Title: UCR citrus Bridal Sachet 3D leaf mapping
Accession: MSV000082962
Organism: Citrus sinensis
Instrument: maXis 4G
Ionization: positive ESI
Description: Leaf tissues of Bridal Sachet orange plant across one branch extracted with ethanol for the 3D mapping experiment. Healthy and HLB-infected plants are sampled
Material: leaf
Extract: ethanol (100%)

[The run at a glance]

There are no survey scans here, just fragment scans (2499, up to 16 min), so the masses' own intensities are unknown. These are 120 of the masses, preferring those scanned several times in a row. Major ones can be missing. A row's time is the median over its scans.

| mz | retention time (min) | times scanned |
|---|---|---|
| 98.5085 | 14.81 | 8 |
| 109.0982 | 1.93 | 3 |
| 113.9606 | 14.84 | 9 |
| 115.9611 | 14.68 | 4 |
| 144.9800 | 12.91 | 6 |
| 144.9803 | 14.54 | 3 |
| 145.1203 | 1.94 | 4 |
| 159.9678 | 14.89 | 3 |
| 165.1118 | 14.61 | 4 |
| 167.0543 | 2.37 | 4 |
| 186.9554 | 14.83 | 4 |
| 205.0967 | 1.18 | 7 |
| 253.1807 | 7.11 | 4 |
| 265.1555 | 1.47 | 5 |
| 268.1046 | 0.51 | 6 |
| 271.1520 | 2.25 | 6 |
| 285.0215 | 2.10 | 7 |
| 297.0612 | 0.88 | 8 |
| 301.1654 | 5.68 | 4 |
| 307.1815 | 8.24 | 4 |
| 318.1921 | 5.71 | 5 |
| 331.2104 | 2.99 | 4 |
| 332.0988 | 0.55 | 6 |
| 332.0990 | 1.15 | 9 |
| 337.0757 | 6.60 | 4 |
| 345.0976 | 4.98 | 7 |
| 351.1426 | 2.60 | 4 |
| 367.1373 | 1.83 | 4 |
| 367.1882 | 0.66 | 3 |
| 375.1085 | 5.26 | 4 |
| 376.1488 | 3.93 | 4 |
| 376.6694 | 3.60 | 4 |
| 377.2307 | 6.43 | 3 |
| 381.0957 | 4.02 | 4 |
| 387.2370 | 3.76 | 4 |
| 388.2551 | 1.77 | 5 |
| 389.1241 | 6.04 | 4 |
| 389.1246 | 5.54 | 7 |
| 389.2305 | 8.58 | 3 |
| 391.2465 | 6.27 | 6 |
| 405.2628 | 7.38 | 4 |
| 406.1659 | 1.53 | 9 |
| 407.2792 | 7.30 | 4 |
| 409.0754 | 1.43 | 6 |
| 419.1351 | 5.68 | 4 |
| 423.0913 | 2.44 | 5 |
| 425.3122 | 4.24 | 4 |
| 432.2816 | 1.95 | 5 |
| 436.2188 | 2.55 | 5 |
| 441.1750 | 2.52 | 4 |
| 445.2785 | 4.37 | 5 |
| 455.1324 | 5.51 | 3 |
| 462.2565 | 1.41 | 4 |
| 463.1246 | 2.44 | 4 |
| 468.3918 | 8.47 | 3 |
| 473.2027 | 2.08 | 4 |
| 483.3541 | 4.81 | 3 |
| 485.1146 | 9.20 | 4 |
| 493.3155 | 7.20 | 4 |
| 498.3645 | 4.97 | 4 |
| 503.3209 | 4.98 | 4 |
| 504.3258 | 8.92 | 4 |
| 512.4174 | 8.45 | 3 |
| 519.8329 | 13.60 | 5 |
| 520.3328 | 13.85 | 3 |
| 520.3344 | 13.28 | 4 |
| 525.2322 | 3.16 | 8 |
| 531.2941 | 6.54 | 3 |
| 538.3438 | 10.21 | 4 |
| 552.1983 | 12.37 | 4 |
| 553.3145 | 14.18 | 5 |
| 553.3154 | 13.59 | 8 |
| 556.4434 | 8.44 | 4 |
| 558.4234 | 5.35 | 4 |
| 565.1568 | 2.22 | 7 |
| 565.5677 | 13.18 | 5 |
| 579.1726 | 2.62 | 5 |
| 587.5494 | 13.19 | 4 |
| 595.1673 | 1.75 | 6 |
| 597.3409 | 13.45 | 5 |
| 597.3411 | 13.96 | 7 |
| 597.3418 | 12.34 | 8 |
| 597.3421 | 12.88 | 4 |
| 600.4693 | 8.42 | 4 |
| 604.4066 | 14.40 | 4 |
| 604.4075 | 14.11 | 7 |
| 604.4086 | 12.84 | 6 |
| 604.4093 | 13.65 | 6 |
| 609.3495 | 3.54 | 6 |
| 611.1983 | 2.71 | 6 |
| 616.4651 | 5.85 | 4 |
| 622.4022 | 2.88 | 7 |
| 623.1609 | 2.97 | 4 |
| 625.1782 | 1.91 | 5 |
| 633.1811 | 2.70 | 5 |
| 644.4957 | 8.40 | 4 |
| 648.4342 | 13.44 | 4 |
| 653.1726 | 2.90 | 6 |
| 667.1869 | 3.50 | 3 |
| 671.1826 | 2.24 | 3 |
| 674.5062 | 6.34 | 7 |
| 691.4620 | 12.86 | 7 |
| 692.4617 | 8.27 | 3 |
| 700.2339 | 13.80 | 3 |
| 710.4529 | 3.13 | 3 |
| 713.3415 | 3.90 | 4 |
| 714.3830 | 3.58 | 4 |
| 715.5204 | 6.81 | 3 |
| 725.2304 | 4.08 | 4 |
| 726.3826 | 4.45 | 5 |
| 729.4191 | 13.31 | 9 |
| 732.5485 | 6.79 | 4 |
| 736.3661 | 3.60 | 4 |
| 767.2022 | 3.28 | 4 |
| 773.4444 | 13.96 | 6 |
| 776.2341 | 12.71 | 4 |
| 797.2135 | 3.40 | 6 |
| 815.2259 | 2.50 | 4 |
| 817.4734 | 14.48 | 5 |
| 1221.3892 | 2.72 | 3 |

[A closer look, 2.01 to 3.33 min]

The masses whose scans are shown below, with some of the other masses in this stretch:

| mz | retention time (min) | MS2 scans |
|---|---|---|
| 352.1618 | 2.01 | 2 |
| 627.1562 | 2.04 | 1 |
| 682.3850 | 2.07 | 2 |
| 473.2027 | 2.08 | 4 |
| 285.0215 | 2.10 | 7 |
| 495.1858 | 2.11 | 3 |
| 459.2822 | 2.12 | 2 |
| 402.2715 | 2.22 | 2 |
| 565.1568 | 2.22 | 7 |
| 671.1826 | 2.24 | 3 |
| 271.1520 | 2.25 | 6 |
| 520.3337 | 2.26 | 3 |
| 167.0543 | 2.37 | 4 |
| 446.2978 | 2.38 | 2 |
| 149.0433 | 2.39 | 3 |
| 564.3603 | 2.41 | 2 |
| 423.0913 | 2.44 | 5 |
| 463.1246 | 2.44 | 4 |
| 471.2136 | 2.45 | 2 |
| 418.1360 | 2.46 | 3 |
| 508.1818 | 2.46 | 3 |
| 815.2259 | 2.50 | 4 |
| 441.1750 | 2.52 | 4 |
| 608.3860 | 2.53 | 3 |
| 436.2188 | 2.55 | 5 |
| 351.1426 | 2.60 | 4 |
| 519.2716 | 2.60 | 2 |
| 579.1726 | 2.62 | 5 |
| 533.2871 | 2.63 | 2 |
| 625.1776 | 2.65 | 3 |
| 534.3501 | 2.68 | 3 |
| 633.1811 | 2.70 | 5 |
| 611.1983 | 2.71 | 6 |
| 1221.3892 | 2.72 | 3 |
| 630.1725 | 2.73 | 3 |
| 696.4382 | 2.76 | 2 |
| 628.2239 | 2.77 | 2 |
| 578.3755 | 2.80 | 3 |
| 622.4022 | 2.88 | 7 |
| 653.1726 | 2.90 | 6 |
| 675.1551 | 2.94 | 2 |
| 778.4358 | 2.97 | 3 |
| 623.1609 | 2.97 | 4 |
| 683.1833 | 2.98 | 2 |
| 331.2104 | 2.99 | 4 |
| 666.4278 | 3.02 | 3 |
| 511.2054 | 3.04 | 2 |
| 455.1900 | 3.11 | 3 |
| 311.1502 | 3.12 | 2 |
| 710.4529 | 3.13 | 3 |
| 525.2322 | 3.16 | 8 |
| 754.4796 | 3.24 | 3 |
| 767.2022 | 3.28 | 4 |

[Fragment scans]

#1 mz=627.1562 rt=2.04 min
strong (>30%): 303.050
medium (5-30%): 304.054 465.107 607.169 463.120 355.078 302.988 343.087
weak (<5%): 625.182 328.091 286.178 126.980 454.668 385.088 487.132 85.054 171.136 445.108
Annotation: Ion formula C27H31O17+; adduct and structure open. Confidence 0.99.
Possible structures (probability):
- q-Gal-glu, O=c1c(OC2OC(CO)C(O)C(O)C2O)c(-c2ccc(O)c(O)c2)oc2cc(OC3OC(CO)C(O)C(O)C3O)cc(O)c12 as [M+H]+ 6%
- Delphinidin 3,5-diglucoside, OCC1OC(Oc2cc3c(OC4OC(CO)C(O)C(O)C4O)cc(O)cc3[o+]c2-c2cc(O)c(O)c(O)c2)C(O)C(O)C1O as [M]+ 4%
- something else 90%
Assigned peaks:
- 463.120 C22H23O11+ (loss of C5H8O6)
- 355.078 C19H15O7+
- 343.087 C11H19O12+
- 303.050 C15H11O7+

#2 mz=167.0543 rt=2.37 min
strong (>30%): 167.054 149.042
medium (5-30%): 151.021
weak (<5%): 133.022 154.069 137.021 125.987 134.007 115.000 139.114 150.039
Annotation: Ion formula probably C5H11O6+. A better scan would help confirm this.

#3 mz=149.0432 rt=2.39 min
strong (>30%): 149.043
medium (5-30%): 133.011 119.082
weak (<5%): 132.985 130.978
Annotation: Ion formula probably C4H6N4NaO+. A better scan would help confirm this. Confidence 0.89.

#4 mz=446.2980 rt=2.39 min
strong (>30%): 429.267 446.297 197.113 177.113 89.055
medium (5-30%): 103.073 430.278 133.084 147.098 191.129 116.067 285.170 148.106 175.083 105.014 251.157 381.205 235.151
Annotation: Ion formula C19H44NO10+; adduct and structure open. A better scan would help confirm this.

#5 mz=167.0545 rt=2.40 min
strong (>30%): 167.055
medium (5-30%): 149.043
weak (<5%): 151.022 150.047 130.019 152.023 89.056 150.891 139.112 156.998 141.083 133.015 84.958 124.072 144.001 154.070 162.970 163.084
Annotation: Likely formula C5H10O6 ([M+H]+, ion C5H11O6+). A better scan would help confirm this. Confidence 0.78.
Possible structures for C5H10O6 [M+H]+ (probability):
- Xylonic acid, O=C(O)C(O)C(O)C(O)CO 24%
- Xylan,Birch, OC1OC(O)C(O)C(O)C1O 5%
- something else 71%
Assigned peaks:
- 167.055 C5H11O6+ (precursor)
- 151.022 C4H7O6+ (loss of CH4)
- 149.043 C5H9O5+ (loss of H2O)

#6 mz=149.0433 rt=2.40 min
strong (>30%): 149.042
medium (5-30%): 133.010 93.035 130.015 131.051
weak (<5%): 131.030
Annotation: Ion formula probably C5H9O5+. A better scan would help confirm this.

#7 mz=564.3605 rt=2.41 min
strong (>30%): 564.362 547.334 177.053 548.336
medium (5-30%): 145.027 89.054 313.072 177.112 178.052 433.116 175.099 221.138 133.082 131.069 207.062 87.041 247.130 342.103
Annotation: [M+NH4]+ of C24H50O13, probably dodecaethylene glycol, OCCOCCOCCOCCOCCOCCOCCOCCOCCOCCOCCOCCO. A better scan would help confirm this. Confidence 0.78.
Possible structures for C24H50O13 [M+NH4]+ (probability):
- dodecaethylene glycol, OCCOCCOCCOCCOCCOCCOCCOCCOCCOCCOCCOCCO 78%
- something else 22%
Assigned peaks:
- 564.362 C24H54NO13+ (precursor)
- 547.334 C24H51O13+ (loss of NH3)
- 247.130 C15H19O3+
- 221.138 C10H21O5+ (*CCOCCOCCOCCOCCO)
- 177.112 C8H17O4+ (*CCOCCOCCOCCO)
- 177.053 C10H9O3+
- 145.027 C9H5O2+
- 131.069 C6H11O3+

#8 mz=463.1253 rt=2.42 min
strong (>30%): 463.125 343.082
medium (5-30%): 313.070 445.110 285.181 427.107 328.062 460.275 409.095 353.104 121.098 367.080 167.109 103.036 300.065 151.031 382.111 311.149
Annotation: Ion formula C22H23O11+; adduct and structure open.

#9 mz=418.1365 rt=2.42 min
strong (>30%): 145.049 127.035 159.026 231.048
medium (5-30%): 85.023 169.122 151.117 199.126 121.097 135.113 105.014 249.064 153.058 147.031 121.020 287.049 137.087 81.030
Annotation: Ion formula probably C17H24NO11+. A better scan would help confirm this. Some main peaks are unassigned, so the spectrum may be mixed.

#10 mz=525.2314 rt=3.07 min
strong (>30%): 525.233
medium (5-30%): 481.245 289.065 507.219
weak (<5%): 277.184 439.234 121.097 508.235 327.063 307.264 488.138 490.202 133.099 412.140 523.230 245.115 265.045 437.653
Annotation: Ion formula probably C24H38NaO11+. A better scan would help confirm this.

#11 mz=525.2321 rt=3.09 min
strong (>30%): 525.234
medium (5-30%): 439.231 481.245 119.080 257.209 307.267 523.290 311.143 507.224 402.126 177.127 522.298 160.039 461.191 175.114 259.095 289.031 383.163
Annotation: Ion formula probably C24H38NaO11+. A better scan would help confirm this.

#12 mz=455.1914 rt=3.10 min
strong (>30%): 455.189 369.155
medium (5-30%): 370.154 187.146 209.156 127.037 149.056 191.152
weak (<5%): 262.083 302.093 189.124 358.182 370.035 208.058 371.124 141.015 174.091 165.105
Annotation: Likely formula C20H32O10 ([M+Na]+, ion C20H32NaO10+). A better scan would help confirm this. Confidence 0.73.
Assigned peaks:
- 455.189 C20H32NaO10+ (precursor)
- 369.155 C18H25O8+
- 189.124 C11H18NaO+
- 149.056 C7H10NaO2+
- 141.015 C4H6NaO4+

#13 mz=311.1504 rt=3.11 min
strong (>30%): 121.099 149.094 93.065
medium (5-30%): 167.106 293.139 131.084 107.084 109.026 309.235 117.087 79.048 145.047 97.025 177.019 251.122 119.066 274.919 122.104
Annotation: Ion formula probably C16H23O6+. A better scan would help confirm this. Some main peaks are unassigned, so the spectrum may be mixed.

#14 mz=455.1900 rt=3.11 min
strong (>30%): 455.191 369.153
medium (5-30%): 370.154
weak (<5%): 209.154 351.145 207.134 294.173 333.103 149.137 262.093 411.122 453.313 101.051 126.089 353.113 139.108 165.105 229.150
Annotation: Likely formula C20H32O10 ([M+Na]+, ion C20H32NaO10+). A better scan would help confirm this. Confidence 0.76.
Assigned peaks:
- 455.191 C20H32NaO10+ (precursor)
- 411.122 C17H24NaO10+ (loss of C3H8)
- 351.145 C18H23O7+
- 209.154 C13H21O2+
- 207.134 C11H20NaO2+

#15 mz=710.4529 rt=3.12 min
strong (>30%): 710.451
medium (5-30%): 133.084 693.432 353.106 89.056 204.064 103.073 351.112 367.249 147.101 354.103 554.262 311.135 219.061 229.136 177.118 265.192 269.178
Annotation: Ion formula probably C31H68NO16+. Confidence 0.75.
Assigned peaks:
- 710.451 C31H68NO16+ (precursor)
- 554.262 C20H44NO16+ (loss of C11H24)
- 354.103 C12H20NO11+
- 353.106 C13H21O11+
- 311.135 C12H23O9+
- 265.192 C20H25+
- 204.064 C11H10NO3+
- 147.101 C7H15O3+
- 133.084 C6H13O3+
- 103.073 C5H11O2+

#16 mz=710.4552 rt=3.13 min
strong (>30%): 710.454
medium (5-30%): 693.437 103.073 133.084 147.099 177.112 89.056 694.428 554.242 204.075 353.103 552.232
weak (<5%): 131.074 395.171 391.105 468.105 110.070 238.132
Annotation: Ion formula probably C31H68NO16+. A better scan would help confirm this.

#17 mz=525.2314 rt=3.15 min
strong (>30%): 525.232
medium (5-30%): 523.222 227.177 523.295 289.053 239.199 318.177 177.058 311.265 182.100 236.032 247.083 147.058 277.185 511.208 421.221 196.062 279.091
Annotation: Ion formula probably C24H38NaO11+. A better scan would help confirm this.

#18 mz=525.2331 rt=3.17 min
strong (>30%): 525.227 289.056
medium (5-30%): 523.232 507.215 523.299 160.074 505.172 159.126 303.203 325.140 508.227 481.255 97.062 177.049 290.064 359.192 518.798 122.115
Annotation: Ion formula probably C24H38NaO11+. A better scan would help confirm this.

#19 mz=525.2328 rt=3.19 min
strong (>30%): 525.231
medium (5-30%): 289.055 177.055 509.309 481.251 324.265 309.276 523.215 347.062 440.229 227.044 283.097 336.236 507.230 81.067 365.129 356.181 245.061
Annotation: Ion formula probably C24H38NaO11+. A better scan would help confirm this.

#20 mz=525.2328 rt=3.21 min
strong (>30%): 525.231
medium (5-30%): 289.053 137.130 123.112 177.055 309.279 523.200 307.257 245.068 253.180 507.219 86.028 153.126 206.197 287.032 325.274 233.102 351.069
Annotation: Ion formula probably C24H38NaO11+. A better scan would help confirm this.

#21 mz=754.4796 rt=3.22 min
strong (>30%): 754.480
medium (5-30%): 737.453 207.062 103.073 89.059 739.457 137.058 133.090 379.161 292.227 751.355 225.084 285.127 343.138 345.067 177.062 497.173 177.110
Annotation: Ion formula probably C33H72NO17+. A better scan would help confirm this.

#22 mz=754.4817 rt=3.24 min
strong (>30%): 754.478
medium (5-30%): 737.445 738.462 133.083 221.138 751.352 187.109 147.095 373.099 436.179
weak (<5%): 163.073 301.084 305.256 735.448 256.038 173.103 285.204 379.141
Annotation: Ion formula probably C33H72NO17+. A better scan would help confirm this.

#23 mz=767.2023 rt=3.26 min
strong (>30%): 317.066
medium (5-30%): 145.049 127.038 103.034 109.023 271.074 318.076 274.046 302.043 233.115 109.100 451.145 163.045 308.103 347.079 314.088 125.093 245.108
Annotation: Ion formula probably C34H39O20+. Confidence 0.61.
Assigned peaks:
- 451.145 C18H27O13+
- 347.079 C10H19O13+
- 317.066 C16H13O7+
- 271.074 C19H11O2+
- 233.115 C14H17O3+
- 145.049 C6H9O4+
- 127.038 C6H7O3+
- 109.100 C8H13+

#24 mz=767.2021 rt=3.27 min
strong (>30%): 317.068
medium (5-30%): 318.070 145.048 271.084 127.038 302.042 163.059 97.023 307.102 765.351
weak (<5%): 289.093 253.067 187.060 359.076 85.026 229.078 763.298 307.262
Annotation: Likely formula C34H38O20 ([M+H]+, ion C34H39O20+). Confidence 0.84.
Possible structures for C34H38O20 [M+H]+ (probability):
- COc1cc(-c2oc3cc(O)cc(O)c3c(=O)c2OC2OC(COC(=O)CC(C)(O)CC(=O)O)C(O)C(O)C2OC2OC(C)C(=O)C(O)C2O)ccc1O (in silico) 11%
- something else 89%
Assigned peaks:
- 317.068 C9H17O12+
- 307.102 C12H19O9+
- 289.093 C12H17O8+
- 187.060 C8H11O5+
- 163.059 C6H11O5+
- 145.048 C6H9O4+
- 127.038 C6H7O3+

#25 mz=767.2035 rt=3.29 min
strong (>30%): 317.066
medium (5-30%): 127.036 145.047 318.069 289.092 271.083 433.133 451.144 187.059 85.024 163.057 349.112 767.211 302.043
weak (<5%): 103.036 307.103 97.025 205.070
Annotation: Likely formula C34H38O20 ([M+H]+, ion C34H39O20+). Confidence 0.87.
Possible structures for C34H38O20 [M+H]+ (probability):
- COc1cc(-c2oc3cc(O)cc(O)c3c(=O)c2OC2OC(COC(=O)CC(C)(O)CC(=O)O)C(O)C(O)C2OC2OC(C)C(=O)C(O)C2O)ccc1O (in silico) 11%
- something else 89%
Assigned peaks:
- 451.144 C18H27O13+
- 433.133 C18H25O12+
- 349.112 C14H21O10+
- 317.066 C16H13O7+
- 307.103 C12H19O9+
- 289.092 C12H17O8+
- 187.059 C8H11O5+

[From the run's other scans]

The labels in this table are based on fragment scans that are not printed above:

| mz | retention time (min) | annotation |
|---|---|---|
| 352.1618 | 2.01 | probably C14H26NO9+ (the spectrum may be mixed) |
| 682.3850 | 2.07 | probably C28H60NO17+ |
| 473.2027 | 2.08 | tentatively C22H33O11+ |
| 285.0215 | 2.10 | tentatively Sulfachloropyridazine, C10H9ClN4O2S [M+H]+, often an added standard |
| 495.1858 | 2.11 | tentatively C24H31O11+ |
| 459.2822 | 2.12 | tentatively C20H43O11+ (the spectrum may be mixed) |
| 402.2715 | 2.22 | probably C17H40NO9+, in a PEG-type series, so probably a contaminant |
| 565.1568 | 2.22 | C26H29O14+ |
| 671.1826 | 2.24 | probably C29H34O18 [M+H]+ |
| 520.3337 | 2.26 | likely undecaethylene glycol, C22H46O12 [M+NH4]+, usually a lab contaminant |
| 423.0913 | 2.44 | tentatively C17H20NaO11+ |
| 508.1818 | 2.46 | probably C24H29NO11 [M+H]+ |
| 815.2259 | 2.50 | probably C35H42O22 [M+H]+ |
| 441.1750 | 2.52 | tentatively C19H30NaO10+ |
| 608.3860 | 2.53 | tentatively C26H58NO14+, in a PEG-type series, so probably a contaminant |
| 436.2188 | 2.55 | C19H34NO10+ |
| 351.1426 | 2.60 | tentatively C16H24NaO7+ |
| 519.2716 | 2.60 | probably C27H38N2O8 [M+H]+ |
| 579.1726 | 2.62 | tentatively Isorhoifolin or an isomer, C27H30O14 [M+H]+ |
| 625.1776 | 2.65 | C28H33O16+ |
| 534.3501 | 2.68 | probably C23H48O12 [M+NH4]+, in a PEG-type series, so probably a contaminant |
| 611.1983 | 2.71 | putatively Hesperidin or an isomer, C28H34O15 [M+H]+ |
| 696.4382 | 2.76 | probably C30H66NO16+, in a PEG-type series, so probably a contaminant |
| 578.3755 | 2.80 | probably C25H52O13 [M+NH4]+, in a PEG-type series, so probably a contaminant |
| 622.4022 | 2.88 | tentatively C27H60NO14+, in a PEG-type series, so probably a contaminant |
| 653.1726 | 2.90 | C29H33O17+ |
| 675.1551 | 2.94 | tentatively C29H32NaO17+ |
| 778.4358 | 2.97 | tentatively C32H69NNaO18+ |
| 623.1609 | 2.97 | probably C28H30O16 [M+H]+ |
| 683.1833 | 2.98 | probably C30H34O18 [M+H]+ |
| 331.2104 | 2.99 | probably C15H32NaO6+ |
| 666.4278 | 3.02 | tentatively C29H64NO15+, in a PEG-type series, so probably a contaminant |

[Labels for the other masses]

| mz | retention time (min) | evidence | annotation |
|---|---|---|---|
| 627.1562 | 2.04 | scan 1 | C27H31O17+ |
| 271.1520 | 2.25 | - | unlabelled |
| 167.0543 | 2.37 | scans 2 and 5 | probably C5H10O6 [M+H]+ |
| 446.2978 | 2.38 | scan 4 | probably C19H44NO10+, in a PEG-type series, so probably a contaminant |
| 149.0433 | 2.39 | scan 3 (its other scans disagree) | tentatively C4H6N4NaO+ |
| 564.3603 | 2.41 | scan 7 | likely dodecaethylene glycol, C24H50O13 [M+NH4]+, usually a lab contaminant |
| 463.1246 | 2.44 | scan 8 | probably C22H23O11+ |
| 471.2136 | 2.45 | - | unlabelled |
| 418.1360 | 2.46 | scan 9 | tentatively C17H24NO11+ (the spectrum may be mixed) |
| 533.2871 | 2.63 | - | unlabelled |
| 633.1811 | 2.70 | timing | probably [M+Na]+ of the molecule that gives 611.1983 (putatively Hesperidin or an isomer) |
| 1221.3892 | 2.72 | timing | probably [2M+H]+ of the molecule that gives 611.1983 (putatively Hesperidin or an isomer) |
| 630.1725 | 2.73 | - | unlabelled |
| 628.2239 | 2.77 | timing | probably [M+NH4]+ of the molecule that gives 611.1983 (putatively Hesperidin or an isomer) |
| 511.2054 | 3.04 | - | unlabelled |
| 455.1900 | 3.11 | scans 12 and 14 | probably C20H32O10 [M+Na]+ |
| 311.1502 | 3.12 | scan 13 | tentatively C16H23O6+ (the spectrum may be mixed) |
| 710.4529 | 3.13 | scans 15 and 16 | tentatively C31H68NO16+, in a PEG-type series, so probably a contaminant |
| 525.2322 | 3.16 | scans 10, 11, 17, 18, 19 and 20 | tentatively C24H38NaO11+ |
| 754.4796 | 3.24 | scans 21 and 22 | tentatively C33H72NO17+, in a PEG-type series, so probably a contaminant |
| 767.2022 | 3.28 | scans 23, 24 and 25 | probably C34H38O20 [M+H]+ |

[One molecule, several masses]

- At 2.71 min, 4 masses probably come from one molecule, putatively Hesperidin or an isomer (C28H34O15): 611.1983 [M+H]+, 633.1811 [M+Na]+, 628.2239 [M+NH4]+ and 1221.3892 [2M+H]+.